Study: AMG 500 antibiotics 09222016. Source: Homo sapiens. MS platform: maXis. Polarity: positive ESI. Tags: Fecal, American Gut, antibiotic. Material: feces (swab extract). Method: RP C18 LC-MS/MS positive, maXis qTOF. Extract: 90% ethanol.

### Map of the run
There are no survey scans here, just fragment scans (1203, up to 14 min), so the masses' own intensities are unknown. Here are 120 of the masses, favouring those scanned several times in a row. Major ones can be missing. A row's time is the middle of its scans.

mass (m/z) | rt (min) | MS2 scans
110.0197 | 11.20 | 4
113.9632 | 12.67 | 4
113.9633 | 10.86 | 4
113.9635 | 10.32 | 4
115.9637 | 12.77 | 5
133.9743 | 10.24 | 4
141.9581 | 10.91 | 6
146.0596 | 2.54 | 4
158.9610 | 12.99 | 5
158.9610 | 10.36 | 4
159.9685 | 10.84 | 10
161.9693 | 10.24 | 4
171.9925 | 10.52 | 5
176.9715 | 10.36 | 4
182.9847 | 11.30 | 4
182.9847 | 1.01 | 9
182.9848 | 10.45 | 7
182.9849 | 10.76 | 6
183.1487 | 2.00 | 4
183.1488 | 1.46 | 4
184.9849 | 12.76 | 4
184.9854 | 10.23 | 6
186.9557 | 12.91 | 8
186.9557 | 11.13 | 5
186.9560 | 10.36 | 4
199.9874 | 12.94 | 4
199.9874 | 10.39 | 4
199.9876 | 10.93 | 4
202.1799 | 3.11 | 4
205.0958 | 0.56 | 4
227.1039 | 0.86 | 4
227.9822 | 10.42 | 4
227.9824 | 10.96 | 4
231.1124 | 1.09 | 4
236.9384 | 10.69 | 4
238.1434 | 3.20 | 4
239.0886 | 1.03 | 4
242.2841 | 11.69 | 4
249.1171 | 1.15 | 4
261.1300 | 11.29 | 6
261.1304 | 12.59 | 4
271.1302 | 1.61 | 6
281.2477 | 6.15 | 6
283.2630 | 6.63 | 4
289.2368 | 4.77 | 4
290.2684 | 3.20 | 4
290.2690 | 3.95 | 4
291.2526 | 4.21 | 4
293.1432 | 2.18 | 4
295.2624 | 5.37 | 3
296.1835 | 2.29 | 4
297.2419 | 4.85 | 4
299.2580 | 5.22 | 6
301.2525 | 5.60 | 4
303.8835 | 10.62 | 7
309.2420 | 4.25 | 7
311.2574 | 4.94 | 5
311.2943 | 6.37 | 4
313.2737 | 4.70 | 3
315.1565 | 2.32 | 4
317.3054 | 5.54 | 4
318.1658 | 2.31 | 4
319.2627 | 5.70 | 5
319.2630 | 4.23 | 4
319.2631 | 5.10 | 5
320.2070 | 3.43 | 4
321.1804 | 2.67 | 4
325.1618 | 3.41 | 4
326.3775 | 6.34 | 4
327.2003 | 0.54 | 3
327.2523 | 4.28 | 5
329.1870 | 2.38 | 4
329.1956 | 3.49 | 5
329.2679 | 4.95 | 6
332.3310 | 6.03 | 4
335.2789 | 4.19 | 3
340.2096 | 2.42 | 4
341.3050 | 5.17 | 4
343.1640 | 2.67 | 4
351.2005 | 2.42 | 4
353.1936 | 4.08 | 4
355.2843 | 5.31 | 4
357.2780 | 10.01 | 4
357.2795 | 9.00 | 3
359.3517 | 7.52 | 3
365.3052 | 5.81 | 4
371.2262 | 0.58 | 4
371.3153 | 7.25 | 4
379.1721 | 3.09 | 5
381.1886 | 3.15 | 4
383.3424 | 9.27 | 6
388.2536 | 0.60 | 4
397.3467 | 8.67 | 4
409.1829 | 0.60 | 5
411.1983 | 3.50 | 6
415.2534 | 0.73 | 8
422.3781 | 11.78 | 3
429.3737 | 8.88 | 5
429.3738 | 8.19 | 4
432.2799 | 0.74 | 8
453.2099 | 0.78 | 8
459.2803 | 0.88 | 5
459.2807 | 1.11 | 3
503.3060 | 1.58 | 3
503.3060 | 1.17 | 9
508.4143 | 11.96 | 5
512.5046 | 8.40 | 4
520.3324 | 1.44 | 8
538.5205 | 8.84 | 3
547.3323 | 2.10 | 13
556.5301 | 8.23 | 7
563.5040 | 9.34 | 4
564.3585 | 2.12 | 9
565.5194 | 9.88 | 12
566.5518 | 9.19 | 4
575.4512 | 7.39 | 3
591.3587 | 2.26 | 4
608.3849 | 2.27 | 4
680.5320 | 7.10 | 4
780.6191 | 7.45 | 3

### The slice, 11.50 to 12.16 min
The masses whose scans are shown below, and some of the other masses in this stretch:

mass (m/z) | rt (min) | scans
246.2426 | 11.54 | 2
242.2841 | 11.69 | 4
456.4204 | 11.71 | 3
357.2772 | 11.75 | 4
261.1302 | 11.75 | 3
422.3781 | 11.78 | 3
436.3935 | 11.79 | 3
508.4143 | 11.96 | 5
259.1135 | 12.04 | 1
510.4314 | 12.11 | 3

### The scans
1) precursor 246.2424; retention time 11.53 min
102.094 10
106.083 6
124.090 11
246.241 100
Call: Composition C14H32NO2+; not identified further.

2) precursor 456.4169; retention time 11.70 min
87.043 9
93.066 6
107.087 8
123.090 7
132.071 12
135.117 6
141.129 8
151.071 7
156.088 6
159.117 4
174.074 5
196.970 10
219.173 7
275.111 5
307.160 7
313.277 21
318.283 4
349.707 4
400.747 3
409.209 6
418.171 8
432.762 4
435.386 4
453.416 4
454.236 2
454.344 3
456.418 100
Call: By mass alone: 159.117 C12H15+, 135.117 C10H15+.

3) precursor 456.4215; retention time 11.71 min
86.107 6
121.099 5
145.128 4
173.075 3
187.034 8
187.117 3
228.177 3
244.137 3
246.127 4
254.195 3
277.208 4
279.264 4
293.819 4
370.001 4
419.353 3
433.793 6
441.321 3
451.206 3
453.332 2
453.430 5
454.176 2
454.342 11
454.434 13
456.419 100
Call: Ion formula probably C31H54NO+. This scan alone may not settle the call.

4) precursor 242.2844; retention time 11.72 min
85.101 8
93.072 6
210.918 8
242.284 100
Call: Composition C16H36N+; not identified further.

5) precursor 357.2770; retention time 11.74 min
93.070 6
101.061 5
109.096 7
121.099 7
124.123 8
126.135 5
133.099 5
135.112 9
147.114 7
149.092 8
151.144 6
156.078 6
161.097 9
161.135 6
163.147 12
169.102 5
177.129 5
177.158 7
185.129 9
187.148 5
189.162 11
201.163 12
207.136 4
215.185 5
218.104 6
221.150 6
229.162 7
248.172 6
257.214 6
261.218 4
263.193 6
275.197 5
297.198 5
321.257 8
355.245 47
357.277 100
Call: Ion formula probably C24H37O2+.

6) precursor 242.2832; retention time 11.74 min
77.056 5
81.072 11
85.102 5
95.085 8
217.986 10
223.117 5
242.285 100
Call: Ion formula probably C16H36N+.

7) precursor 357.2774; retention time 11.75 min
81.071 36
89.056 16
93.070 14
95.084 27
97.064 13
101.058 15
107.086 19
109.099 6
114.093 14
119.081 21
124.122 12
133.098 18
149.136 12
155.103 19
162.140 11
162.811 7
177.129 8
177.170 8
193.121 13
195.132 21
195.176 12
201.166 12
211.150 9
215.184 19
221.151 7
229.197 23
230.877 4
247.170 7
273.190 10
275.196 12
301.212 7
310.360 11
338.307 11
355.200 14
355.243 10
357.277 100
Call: Fragments: 107.086 C8H11+, 101.058 C5H9O2+. Ion formula probably C24H37O2+. Much of the strong signal is not assigned to this ion.

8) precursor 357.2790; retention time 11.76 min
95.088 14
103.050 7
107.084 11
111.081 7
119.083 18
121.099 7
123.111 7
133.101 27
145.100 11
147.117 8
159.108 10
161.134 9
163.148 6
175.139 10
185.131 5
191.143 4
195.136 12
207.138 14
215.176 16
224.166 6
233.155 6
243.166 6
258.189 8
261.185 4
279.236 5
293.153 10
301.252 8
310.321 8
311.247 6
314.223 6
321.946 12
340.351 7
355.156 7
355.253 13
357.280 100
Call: Peaks explained: 207.138 C13H19O2+, 195.136 C12H19O2+, 133.101 C10H13+. Ion formula probably C24H37O2+.

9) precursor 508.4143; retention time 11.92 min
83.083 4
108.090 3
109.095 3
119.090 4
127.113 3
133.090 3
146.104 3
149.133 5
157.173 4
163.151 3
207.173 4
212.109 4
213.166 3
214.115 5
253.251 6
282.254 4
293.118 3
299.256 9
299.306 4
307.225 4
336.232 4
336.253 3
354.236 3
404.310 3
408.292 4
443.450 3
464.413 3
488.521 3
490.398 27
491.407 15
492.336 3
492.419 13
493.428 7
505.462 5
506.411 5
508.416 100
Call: By mass alone: 149.133 C11H17+.

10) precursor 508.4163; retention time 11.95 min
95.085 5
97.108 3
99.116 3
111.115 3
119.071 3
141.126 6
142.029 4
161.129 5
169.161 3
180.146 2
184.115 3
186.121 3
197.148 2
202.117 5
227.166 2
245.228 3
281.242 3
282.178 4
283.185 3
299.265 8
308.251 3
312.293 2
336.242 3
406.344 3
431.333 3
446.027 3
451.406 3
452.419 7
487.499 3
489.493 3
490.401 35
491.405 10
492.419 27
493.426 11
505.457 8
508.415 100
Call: By mass alone: 99.116 C7H15+.

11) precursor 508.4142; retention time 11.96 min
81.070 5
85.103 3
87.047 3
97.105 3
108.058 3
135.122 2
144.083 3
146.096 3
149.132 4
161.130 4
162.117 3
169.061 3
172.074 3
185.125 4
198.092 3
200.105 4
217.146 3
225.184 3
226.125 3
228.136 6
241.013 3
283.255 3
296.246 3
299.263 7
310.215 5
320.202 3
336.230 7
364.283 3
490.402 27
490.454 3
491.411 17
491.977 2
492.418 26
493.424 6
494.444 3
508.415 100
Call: Mass differences fit H2O to 490.402. Assigned ions: 490.402 C34H52NO+, 336.230 C23H30NO+, 310.215 C21H28NO+, 228.136 C15H18NO+, 149.132 C11H17+, 81.070 C6H9+. Ion formula probably C34H54NO2+. Estimated probability 0.60.

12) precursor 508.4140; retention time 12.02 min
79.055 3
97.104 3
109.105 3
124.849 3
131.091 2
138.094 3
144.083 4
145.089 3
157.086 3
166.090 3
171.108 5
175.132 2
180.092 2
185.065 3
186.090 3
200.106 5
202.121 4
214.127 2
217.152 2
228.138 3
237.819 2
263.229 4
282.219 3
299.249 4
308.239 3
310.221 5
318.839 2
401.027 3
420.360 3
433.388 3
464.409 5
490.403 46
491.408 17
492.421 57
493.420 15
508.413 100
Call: Mass differences fit H2O to 490.403. Peaks explained: 490.403 C34H52NO+, 202.121 C13H16NO+, 200.106 C13H14NO+. Ion formula probably C34H54NO2+.

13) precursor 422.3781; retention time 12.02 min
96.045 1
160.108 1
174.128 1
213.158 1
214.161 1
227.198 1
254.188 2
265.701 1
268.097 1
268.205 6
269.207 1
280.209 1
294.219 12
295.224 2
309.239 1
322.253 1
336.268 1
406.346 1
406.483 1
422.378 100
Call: Tentative formulas, best first: C30H48N+ 0.73. If right, neutral C30H47N, [M+H]+. If C30H48N+: fragment formulas: 406.346 C29H44N+, 336.268 C24H34N+, 322.253 C23H32N+, 294.219 C21H28N+, 268.205 C19H26N+, 254.188 C18H24N+.

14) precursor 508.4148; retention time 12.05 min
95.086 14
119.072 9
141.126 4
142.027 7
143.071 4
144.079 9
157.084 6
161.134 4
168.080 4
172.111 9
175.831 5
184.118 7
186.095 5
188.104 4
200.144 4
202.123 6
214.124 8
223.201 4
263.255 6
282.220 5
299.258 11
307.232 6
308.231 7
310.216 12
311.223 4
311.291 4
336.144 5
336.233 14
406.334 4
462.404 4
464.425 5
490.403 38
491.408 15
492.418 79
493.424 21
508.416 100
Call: Mass differences fit H2O to 490.403. By mass alone: 143.071 C7H11O3+, 95.086 C7H11+.

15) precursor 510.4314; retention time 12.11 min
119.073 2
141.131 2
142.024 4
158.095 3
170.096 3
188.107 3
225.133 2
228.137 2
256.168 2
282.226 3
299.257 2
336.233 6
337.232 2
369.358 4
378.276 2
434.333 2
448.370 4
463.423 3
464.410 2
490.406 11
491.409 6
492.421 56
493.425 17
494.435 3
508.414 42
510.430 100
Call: Assigned ions: 492.421 C34H54NO+, 228.137 C15H18NO+, 188.107 C12H14NO+, 170.096 C12H12N+, 158.095 C11H12N+. Formula only (level 4): C34H55NO2, [M+H]+.

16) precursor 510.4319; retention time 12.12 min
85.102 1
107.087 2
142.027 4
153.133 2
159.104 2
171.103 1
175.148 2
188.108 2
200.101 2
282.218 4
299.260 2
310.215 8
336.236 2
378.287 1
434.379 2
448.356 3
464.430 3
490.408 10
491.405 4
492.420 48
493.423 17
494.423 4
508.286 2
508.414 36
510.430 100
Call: Mass differences fit H2O to 492.420. Tentative formulas, best first: C34H56NO2+ 0.90. If right, neutral C34H55NO2, [M+H]+. If C34H56NO2+: peaks explained: 492.420 C34H54NO+, 310.215 C21H28NO+.

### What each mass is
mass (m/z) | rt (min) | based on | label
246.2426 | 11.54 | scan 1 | probably C14H32NO2+
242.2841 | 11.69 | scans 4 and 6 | probably C16H36N+
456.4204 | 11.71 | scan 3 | tentatively C31H54NO+
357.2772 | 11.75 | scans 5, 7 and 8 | tentatively C24H37O2+
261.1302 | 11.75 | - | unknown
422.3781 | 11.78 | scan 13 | unknown
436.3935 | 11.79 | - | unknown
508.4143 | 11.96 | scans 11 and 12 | tentatively C34H54NO2+
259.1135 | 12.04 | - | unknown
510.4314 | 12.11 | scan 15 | probably C34H55NO2 [M+H]+